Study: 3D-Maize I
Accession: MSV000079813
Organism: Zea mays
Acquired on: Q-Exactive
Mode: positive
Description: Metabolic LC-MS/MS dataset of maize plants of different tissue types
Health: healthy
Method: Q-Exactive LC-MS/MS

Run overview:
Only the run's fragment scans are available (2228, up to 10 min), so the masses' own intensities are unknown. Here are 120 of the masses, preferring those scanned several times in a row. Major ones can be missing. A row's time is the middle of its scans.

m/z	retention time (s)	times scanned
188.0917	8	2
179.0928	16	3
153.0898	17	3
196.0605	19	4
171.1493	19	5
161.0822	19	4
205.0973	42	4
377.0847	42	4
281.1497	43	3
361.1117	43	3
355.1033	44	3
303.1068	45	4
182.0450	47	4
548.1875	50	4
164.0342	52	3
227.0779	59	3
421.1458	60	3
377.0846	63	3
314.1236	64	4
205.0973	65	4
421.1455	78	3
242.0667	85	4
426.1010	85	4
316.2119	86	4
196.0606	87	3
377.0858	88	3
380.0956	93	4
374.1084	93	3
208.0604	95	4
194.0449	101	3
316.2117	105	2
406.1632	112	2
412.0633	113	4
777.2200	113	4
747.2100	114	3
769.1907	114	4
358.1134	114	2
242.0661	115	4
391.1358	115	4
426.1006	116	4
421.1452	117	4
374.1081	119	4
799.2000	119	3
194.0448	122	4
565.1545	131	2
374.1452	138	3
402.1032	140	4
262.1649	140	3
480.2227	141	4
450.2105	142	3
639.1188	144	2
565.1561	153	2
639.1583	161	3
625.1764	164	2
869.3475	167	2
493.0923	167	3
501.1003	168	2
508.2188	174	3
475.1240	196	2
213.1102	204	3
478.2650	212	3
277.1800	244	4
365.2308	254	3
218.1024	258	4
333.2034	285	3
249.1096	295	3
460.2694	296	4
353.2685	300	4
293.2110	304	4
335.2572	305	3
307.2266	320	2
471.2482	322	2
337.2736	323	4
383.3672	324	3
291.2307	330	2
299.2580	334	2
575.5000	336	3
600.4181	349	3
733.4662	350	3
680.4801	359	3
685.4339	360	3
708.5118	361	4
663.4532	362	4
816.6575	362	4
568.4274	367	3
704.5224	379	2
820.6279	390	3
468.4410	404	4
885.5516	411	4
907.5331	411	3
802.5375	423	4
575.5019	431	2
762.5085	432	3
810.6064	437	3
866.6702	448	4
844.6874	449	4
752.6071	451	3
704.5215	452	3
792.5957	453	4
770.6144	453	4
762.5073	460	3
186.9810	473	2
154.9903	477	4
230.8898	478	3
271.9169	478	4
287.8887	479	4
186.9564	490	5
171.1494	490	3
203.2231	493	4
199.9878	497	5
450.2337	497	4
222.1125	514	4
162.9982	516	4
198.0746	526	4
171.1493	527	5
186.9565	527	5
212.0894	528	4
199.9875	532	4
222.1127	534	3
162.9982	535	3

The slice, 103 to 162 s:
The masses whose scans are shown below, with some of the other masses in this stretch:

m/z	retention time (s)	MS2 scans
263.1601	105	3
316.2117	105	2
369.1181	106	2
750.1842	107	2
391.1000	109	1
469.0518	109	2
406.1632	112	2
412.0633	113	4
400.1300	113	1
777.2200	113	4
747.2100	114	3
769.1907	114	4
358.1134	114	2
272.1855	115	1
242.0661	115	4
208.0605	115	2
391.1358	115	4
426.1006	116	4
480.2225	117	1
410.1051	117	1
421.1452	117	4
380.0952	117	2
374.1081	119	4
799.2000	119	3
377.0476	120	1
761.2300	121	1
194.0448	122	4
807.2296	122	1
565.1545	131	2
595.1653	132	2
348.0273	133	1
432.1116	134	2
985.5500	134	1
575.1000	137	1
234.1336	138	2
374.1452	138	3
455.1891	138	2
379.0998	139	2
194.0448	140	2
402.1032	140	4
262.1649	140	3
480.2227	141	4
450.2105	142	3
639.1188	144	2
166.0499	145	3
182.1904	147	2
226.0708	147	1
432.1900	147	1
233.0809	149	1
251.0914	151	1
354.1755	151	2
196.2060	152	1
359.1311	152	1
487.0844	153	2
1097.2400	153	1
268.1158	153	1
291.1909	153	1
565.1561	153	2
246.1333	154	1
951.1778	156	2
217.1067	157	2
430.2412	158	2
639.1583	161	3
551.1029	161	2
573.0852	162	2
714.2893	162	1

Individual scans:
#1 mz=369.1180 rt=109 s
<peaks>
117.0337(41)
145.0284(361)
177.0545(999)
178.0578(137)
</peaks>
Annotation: Tentatively 3-O-Feruloylquinic acid, COc1cc(C=CC(=O)OC2CC(O)(C(=O)O)CC(O)C2O)ccc1O (C17H20O9, [M+H]+). Estimated probability 0.68. Class: Organooxygen compounds.
Peak formulas, by exact mass:
- 117.0337: C8H5O+
- 145.0284: C9H5O2+
- 177.0545: C10H9O3+ (C7H12O6 lost)
Candidates for C17H20O9 [M+H]+, with the chance of each:
- 3-O-Feruloylquinic acid, COc1cc(C=CC(=O)OC2CC(O)(C(=O)O)CC(O)C2O)ccc1O, p=0.68
- COc1ccc(C=CC(=O)OC2CC(O)(C(=O)O)CC(O)C2O)cc1O, p=0.08
- 4-Feruloylquinic acid, COc1cc(C=CC(=O)OC2C(O)CC(O)(C(=O)O)CC2O)ccc1O, p=0.04
- not listed, p=0.20

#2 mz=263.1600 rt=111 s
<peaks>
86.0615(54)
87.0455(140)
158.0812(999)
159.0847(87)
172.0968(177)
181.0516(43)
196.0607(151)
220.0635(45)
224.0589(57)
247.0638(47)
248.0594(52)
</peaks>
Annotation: Losses from the precursor: C3H9NO2 to 172.0968. Low-mass fragments fit 158.0812 C7H12NO3+. Ranked ion formulas (unconfirmed): C11H23N2O5+, score 0.08. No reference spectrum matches.

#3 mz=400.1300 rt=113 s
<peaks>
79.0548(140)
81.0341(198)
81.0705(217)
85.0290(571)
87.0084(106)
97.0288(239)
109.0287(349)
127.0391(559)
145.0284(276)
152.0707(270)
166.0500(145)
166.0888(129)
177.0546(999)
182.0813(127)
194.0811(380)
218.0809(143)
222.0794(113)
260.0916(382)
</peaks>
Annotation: Low-mass fragments fit 152.0707 C8H10NO2+, 127.0391 C6H7O3+, 109.0287 C6H5O2+, 97.0288 C5H5O2+, 87.0084 C3H3O3+, 85.0290 C4H5O2+, 81.0705 C6H9+, 81.0341 C5H5O+, 79.0548 C6H7+. Ranked ion formulas (unconfirmed): C23H18N3O4+, score 0.13. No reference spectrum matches.

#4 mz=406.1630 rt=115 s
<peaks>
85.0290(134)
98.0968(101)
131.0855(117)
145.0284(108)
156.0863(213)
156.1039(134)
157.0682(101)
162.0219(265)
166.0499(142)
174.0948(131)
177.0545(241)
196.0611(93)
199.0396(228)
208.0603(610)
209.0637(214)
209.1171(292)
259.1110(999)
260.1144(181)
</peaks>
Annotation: Ion formula probably C16H28N3O7S+. A better scan would help confirm this. Estimated probability 0.69.
Peak formulas, by exact mass:
- 85.0290: C4H5O2+
- 98.0968: C6H12N+
- 131.0855: C10H11+
- 145.0284: C9H5O2+
- 157.0682: C8H13OS+
- 162.0219: C5H8NO3S+
- 166.0499: C8H8NO3+
- 174.0948: C8H16NOS+
- 177.0545: C10H9O3+
- 196.0611: C9H10NO4+
- 208.0603: C10H10NO4+
- 209.1171: C12H17O3+ (C4H11N3O4S lost)
- 259.1110: C11H19N2O3S+ (C5H9NO4 lost)
Candidates for C16H27N3O7S [M+H]+, with the chance of each:
- CCCC(CC=O)SCC(NC(=O)CCC(N)C(=O)O)C(=O)NCC(=O)O, p=0.24
- not listed, p=0.76

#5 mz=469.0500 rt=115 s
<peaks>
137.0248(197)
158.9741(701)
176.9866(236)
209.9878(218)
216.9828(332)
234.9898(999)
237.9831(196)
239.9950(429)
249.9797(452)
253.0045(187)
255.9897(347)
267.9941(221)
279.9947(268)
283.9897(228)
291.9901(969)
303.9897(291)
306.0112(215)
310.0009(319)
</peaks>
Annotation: Likely iron adduct ion: FeC12H21N4O12+. A better scan would help confirm this. Estimated probability 0.73.

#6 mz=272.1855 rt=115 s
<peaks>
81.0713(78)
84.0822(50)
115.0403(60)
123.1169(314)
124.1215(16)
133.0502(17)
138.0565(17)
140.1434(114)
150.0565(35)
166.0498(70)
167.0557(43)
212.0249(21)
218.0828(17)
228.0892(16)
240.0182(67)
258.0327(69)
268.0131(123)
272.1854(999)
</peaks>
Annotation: [M+H]+ of C14H25NO4; a weak lead is CC1(C)CC(OC(=O)CCCC(=O)O)CC(C)(C)N1 or something close to it.

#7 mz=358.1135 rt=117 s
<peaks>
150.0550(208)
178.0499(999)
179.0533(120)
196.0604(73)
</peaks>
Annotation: Likely HMBOA + O-Hex, COc1ccc2c(c1)OC(OC1OC(CO)C(O)C(O)C1O)C(=O)N2 or a close isomer (C15H19NO9, [M+H]+). Estimated probability 0.75.
Peak formulas, by exact mass:
- 150.0550: C8H8NO2+
- 178.0499: C9H8NO3+ (C6H12O6 lost)
- 196.0604: C9H10NO4+ (C6H10O5 lost)

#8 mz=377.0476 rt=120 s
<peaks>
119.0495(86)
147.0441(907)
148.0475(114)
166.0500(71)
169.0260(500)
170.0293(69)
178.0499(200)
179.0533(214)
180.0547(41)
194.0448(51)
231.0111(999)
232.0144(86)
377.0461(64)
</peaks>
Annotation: Tentatively O=C(O)CC(O)(C(=O)O)C(OC(=O)C=Cc1ccc(O)cc1)C(=O)O (C15H14O10, [M+Na]+). Estimated probability 0.59.
Peak formulas, by exact mass:
- 119.0495: C8H7O+
- 147.0441: C9H7O2+
- 169.0260: C9H6NaO2+
- 231.0111: C6H8NaO8+ (C9H6O2 lost)
- 377.0461: C15H14NaO10+ precursor
Candidates for C15H14O10 [M+Na]+, with the chance of each:
- O=C(O)CC(O)(C(=O)O)C(OC(=O)C=Cc1ccc(O)cc1)C(=O)O, p=0.59
- not listed, p=0.41

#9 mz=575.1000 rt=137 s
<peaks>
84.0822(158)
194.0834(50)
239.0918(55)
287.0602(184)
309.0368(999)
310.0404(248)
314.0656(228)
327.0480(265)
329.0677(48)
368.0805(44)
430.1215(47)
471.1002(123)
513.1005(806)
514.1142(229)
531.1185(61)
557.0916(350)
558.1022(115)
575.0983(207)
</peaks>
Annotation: Losses from the precursor: H2O to 557.0916. Ranked ion formulas (unconfirmed): C24H24N4O9PS+, score 0.20. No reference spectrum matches.

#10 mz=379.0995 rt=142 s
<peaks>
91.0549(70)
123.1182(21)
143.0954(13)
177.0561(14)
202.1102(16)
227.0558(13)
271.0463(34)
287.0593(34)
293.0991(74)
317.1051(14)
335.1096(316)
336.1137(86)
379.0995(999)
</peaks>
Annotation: [M+Na]+ of C16H20O9; a weak lead is O=C(O)CC(=O)OCC1OC(OCc2ccccc2)C(O)C(O)C1O or something close to it. Estimated probability 0.65.
Peak formulas, by exact mass:
- 91.0549: C7H7+
- 227.0558: C10H11O6+ (C6H9NaO3 lost)
- 271.0463: C11H11O8+ (C5H9NaO lost)
- 293.0991: C13H18NaO6+ (C3H2O3 lost)
- 335.1096: C15H20NaO7+ (CO2 lost)
- 379.0995: C16H20NaO9+ precursor

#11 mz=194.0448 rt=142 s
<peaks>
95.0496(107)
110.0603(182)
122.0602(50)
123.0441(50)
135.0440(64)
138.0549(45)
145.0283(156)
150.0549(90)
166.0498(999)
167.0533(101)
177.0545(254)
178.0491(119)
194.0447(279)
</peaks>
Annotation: Composition C9H8NO4+; not identified further. Estimated probability 1.00.
Peak formulas, by exact mass:
- 95.0496: C6H7O+ (C3HNO3 lost)
- 110.0603: C6H8NO+ (C3O3 lost)
- 122.0602: C7H8NO+ (C2O3 lost)
- 123.0441: C7H7O2+ (C2HNO2 lost)
- 135.0440: C8H7O2+ (CHNO2 lost)
- 138.0549: C7H8NO2+ (C2O2 lost)
- 150.0549: C8H8NO2+ (CO2 lost)
- 166.0498: C8H8NO3+ (CO lost)
- 194.0447: C9H8NO4+ precursor

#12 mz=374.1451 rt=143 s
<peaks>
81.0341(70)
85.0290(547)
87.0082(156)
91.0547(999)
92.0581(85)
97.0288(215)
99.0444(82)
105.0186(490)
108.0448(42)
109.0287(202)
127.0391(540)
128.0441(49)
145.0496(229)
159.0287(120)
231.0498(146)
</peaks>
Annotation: Comes out with scan 10, and the two masses fit one molecule, C16H20O9, as [M+Na]+ there and [M+NH4]+ here. [M+NH4]+ of C16H20O9; a weak lead is O=C(O)CC(=O)OCC1OC(OCc2ccccc2)C(O)C(O)C1O or something close to it. Estimated probability 0.55. Class: Organooxygen compounds.
Peak formulas, by exact mass:
- 81.0341: C5H5O+
- 85.0290: C4H5O2+
- 87.0082: C3H3O3+
- 91.0547: C7H7+
- 97.0288: C5H5O2+
- 99.0444: C5H7O2+
- 105.0186: C3H5O4+
- 109.0287: C6H5O2+
- 127.0391: C6H7O3+
- 145.0496: C6H9O4+
- 159.0287: C6H7O5+
- 231.0498: C9H11O7+ (C7H13NO2 lost)

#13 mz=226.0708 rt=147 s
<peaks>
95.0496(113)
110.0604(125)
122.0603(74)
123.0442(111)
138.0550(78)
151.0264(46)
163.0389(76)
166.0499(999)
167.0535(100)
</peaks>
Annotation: Tentatively HDMBOA, COc1ccc2c(c1)OC(O)C(=O)N2OC (C10H11NO5, [M+H]+). Estimated probability 0.66.
Peak formulas, by exact mass:
- 95.0496: C6H7O+ (C4H5NO4 lost)
- 110.0604: C6H8NO+ (C4H4O4 lost)
- 122.0603: C7H8NO+ (C3H4O4 lost)
- 123.0442: C7H7O2+ (C3H5NO3 lost)
- 138.0550: C7H8NO2+ (C3H4O3 lost)
- 163.0389: C9H7O3+ (CH5NO2 lost)
- 166.0499: C8H8NO3+ (C2H4O2 lost)
Candidates for C10H11NO5 [M+H]+, with the chance of each:
- HDMBOA, COc1ccc2c(c1)OC(O)C(=O)N2OC, p=0.66
- 4-hydroxy-2,7-dimethoxy-1,4-benzoxazin-3-one, COc1ccc2c(c1)OC(OC)C(=O)N2O, p=0.04
- COC(=O)C(=O)Nc1cc(OC)ccc1O (in silico), p=0.03
- not listed, p=0.27

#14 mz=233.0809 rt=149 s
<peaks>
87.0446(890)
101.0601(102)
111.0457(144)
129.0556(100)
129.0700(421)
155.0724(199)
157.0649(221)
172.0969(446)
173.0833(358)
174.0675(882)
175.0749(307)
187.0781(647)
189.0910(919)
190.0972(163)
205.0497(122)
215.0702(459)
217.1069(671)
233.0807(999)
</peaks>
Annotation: Ion C13H13O4+, likely [M+H]+ of C13H12O4; structure open. Estimated probability 0.78.
Peak formulas, by exact mass:
- 87.0446: C4H7O2+ (C9H6O2 lost)
- 101.0601: C5H9O2+ (C8H4O2 lost)
- 129.0556: C6H9O3+ (C7H4O lost)
- 129.0700: C10H9+ (C3H4O4 lost)
- 157.0649: C11H9O+ (C2H4O3 lost)
- 174.0675: C11H10O2+•
- 175.0749: C11H11O2+ (C2H2O2 lost)
- 189.0910: C12H13O2+ (CO2 lost)
- 205.0497: C11H9O4+ (C2H4 lost)
- 215.0702: C13H11O3+ (H2O lost)
- 233.0807: C13H13O4+ precursor

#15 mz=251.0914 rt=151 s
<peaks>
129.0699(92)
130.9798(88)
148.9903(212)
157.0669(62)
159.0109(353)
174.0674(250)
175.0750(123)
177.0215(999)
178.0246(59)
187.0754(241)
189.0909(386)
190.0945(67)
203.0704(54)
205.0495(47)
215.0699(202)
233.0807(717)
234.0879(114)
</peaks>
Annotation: Ion C13H15O5+, likely [M+H]+ of C13H14O5; structure open. Estimated probability 0.94.
Peak formulas, by exact mass:
- 129.0699: C10H9+ (C3H6O5 lost)
- 174.0674: C11H10O2+•
- 175.0750: C11H11O2+ (C2H4O3 lost)
- 187.0754: C12H11O2+ (CH2O2 + H2O lost)
- 189.0909: C12H13O2+ (CH2O3 lost)
- 203.0704: C12H11O3+ (CH4O2 lost)
- 205.0495: C11H9O4+ (C2H6O lost)
- 215.0699: C13H11O3+ (2 H2O lost)
- 233.0807: C13H13O4+ (H2O lost)
Candidates for C13H14O5 [M+H]+, with the chance of each:
- Citrinin, CC1=C2C(=COC(C)C2C)C(=O)C(C(=O)O)=C1O, p=0.06
- Clearanol H, C=C1OC(=O)c2c(O)cc(OC)c(CO)c2C1C, p=0.04
- not listed, p=0.90

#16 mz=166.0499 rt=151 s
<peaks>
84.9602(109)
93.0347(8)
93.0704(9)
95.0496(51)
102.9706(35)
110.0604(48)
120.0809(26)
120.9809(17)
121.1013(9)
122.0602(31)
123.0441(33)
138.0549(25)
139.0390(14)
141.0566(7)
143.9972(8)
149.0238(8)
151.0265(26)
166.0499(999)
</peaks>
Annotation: Likely calcium adduct ion: CaC2H12N3O3+. Estimated probability 0.59.

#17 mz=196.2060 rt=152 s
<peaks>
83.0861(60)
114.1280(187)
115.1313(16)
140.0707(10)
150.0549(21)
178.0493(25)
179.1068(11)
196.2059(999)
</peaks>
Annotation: Likely N,N-Dicyclohexylmethylamine, CN(C1CCCCC1)C1CCCCC1 (C13H25N, [M+H]+). Estimated probability 0.72. Class: Organonitrogen compounds. A better scan would help confirm this.
Peak formulas, by exact mass:
- 83.0861: C6H11+ from *C1CCCCC1
- 114.1280: C7H16N+ from *N(C)C1CCCCC1
- 196.2059: C13H26N+ precursor
Candidates for C13H25N [M+H]+, with the chance of each:
- N,N-Dicyclohexylmethylamine, CN(C1CCCCC1)C1CCCCC1, p=0.72
- N-hept-6-enylcyclohexanamine, C=CCCCCCNC1CCCCC1, p=0.14
- not listed, p=0.14

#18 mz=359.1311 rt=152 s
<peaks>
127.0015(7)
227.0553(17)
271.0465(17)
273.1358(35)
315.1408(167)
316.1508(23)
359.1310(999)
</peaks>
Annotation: Ion C14H24NaO9+, likely [M+Na]+ of C14H24O9; structure open. A better scan would help confirm this. Estimated probability 0.72.
Peak formulas, by exact mass:
- 315.1408: C13H24NaO7+ (CO2 lost)
- 359.1310: C14H24NaO9+ precursor

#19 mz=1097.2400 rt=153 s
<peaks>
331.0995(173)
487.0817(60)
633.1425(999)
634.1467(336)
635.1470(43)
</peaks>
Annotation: Ion formula probably C50H49O28+. This ion alone may not settle the call. Estimated probability 0.75.
Peak formulas, by exact mass:
- 633.1425: C36H25O11+

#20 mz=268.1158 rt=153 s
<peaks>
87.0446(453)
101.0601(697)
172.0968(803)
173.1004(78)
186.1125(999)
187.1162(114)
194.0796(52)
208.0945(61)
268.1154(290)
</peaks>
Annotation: Ion C11H19NNaO5+, likely [M+Na]+ of C11H19NO5; structure open. Estimated probability 0.85. Class: Carboxylic acids and derivatives. This ion alone may not settle the call.
Peak formulas, by exact mass:
- 87.0446: C4H7O2+ (C7H12NNaO3 lost)
- 101.0601: C5H9O2+ (C6H10NNaO3 lost)
- 172.0968: C8H14NO3+ (C3H5NaO2 lost)
- 186.1125: C9H16NO3+ (C2H3NaO2 lost)
- 194.0796: C8H13NNaO3+ (C3H6O2 lost)
- 208.0945: C9H15NNaO3+ (C2H4O2 lost)
- 268.1154: C11H19NNaO5+ precursor

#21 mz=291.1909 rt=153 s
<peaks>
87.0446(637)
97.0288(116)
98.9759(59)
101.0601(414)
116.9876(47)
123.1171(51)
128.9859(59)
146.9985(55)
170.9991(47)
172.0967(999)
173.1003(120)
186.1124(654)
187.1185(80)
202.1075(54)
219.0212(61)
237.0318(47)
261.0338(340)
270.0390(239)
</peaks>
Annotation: Low-mass fragments fit 123.1171 C9H15+, 101.0601 C5H9O2+, 87.0446 C4H7O2+. Ranked ion formulas (unconfirmed): C13H27N2O5+, score 0.36. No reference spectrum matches.

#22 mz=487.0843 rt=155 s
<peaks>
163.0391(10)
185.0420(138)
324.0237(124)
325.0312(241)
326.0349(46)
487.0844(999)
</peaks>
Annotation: Composition C21H20NaO12+; not identified further. Estimated probability 1.00. Class: Flavonoids.
Peak formulas, by exact mass:
- 163.0391: C9H7O3+
- 185.0420: C6H10NaO5+
- 324.0237: C15H9NaO7+•
- 325.0312: C15H10NaO7+ (C6H10O5 lost)
- 487.0844: C21H20NaO12+ precursor

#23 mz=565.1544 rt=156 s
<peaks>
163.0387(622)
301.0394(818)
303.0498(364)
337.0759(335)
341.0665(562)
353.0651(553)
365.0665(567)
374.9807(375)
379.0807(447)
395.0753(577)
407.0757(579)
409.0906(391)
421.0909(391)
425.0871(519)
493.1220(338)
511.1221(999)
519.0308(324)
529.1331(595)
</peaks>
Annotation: Composition C26H29O14+; not identified further. A better scan would help confirm this.

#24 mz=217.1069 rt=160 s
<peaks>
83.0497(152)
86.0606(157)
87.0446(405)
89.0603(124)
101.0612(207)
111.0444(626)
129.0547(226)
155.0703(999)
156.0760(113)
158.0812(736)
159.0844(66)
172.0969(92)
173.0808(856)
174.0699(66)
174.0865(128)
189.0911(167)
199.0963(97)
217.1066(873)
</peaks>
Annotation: Tentatively Lactone G (AA-DEG), O=C1CCCCC(=O)OCCOCCO1 (C10H16O5, [M+H]+). A better scan would help confirm this. Estimated probability 0.58.
Peak formulas, by exact mass:
- 83.0497: C5H7O+ (C5H10O4 lost)
- 87.0446: C4H7O2+ (C6H10O3 lost)
- 89.0603: C4H9O2+ (C6H8O3 lost)
- 111.0444: C6H7O2+ (C4H10O3 lost)
- 129.0547: C6H9O3+ (C4H8O2 lost)
- 155.0703: C8H11O3+ (C2H6O2 lost)
- 173.0808: C8H13O4+ (C2H4O lost)
- 199.0963: C10H15O4+ (H2O lost)
- 217.1066: C10H17O5+ precursor
Candidates for C10H16O5 [M+H]+, with the chance of each:
- Lactone G (AA-DEG), O=C1CCCCC(=O)OCCOCCO1, p=0.58
- not listed, p=0.42

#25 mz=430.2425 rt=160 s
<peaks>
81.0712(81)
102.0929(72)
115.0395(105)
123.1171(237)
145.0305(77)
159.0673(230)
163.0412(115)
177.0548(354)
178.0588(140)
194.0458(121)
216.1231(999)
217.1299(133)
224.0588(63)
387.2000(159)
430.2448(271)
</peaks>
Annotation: Low-mass fragments fit 123.1171 C9H15+, 115.0395 C5H7O3+. No formula scored well. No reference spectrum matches.

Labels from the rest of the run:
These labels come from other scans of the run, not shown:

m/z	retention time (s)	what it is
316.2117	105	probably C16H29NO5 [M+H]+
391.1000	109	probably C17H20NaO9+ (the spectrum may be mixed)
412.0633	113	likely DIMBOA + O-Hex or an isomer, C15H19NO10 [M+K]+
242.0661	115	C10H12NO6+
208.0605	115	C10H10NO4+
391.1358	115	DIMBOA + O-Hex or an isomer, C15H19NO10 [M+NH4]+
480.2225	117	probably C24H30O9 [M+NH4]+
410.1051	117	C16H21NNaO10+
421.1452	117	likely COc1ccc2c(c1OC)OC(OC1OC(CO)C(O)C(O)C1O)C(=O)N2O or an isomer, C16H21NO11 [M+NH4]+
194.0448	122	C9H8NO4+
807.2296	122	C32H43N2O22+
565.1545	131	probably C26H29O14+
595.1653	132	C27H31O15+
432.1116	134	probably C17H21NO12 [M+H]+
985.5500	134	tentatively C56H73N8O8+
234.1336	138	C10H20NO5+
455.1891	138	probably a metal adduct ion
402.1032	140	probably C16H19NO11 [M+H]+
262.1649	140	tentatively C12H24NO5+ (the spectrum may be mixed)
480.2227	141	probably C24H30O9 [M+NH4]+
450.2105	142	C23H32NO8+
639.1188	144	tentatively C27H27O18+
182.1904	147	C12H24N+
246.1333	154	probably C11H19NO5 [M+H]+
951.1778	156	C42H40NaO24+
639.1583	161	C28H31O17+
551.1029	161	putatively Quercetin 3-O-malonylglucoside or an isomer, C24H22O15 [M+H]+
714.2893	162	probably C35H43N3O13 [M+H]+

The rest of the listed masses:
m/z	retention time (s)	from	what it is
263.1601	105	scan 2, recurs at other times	unlabelled (perhaps background, or a peak's tail)
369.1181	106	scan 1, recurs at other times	tentatively 3-O-Feruloylquinic acid, C17H20O9 [M+H]+ (perhaps background, or a peak's tail)
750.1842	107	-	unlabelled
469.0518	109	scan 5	probably an iron adduct ion
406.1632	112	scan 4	tentatively C16H28N3O7S+
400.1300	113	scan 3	unlabelled
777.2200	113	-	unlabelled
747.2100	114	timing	probably [2M+H]+ of the molecule that gives 391.1358 (DIMBOA + O-Hex or an isomer)
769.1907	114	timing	probably [2M+Na]+ of the molecule that gives 391.1358 (DIMBOA + O-Hex or an isomer)
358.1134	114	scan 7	likely HMBOA + O-Hex or an isomer, C15H19NO9 [M+H]+
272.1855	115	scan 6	tentatively CC1(C)CC(OC(=O)CCCC(=O)O)CC(C)(C)N1 or an isomer, C14H25NO4 [M+H]+
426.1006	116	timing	probably [M+Na]+ of the molecule that gives 421.1452 (C16H21NO11)
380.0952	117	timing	probably [M+Na]+ of the molecule that gives 358.1134 (likely HMBOA + O-Hex or an isomer)
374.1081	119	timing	probably [M+H]+ of the molecule that gives 391.1358 (DIMBOA + O-Hex or an isomer)
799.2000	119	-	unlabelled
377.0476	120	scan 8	tentatively O=C(O)CC(O)(C(=O)O)C(OC(=O)C=Cc1ccc(O)cc1)C(=O)O, C15H14O10 [M+Na]+
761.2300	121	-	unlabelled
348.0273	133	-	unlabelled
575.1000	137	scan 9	unlabelled
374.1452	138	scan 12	tentatively O=C(O)CC(=O)OCC1OC(OCc2ccccc2)C(O)C(O)C1O or an isomer, C16H20O9 [M+NH4]+
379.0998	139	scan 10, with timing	probably [M+Na]+ of the molecule that gives 374.1452 (tentatively O=C(O)CC(=O)OCC1OC(OCc2ccccc2)C(O)C(O)C1O or an isomer)
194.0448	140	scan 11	C9H8NO4+
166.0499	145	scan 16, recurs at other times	probably a calcium adduct ion (perhaps background, or a peak's tail)
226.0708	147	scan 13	tentatively HDMBOA, C10H11NO5 [M+H]+
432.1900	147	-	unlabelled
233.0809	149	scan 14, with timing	probably [M+H-H2O]+ of the molecule that gives 251.0914 (C13H14O5)
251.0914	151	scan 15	probably C13H14O5 [M+H]+
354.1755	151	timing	probably [M+NH4]+ of the molecule that gives 359.1311 (C14H24O9)
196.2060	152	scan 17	likely N,N-Dicyclohexylmethylamine, C13H25N [M+H]+, usually a lab contaminant
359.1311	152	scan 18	probably C14H24O9 [M+Na]+
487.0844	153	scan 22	C21H20NaO12+
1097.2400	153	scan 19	tentatively C50H49O28+
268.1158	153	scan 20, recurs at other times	probably C11H19NO5 [M+Na]+ (perhaps background, or a peak's tail)
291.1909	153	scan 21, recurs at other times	unlabelled (perhaps background, or a peak's tail)
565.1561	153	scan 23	probably C26H29O14+
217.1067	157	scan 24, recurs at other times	tentatively Lactone G (AA-DEG), C10H16O5 [M+H]+, usually a lab contaminant (perhaps background, or a peak's tail)
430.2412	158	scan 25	unlabelled
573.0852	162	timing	probably [M+Na]+ of the molecule that gives 551.1029 (putatively Quercetin 3-O-malonylglucoside or an isomer)

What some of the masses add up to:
- At 114 s, 2 masses probably come from one molecule, likely HMBOA + O-Hex or an isomer (C15H19NO9): 358.1134 [M+H]+ and 380.0952 [M+Na]+.
- At 115 s, 4 masses probably come from one molecule, DIMBOA + O-Hex or an isomer (C15H19NO10): 391.1358 [M+NH4]+, 374.1081 [M+H]+, 747.2100 [2M+H]+ and 769.1907 [2M+Na]+.
- At 117 s, 2 masses probably come from one molecule, likely COc1ccc2c(c1OC)OC(OC1OC(CO)C(O)C(O)C1O)C(=O)N2O or an isomer (C16H21NO11): 421.1452 [M+NH4]+ and 426.1006 [M+Na]+.
- At 138 s, 2 masses probably come from one molecule, tentatively O=C(O)CC(=O)OCC1OC(OCc2ccccc2)C(O)C(O)C1O or an isomer (C16H20O9): 374.1452 [M+NH4]+ and 379.0998 [M+Na]+.
- At 151 s, 2 masses probably come from one molecule, C13H14O5: 251.0914 [M+H]+ and 233.0809 [M+H-H2O]+.
- At 152 s, 2 masses probably come from one molecule, C14H24O9: 359.1311 [M+Na]+ and 354.1755 [M+NH4]+.
- At 161 s, 2 masses probably come from one molecule, putatively Quercetin 3-O-malonylglucoside or an isomer (C24H22O15): 551.1029 [M+H]+ and 573.0852 [M+Na]+.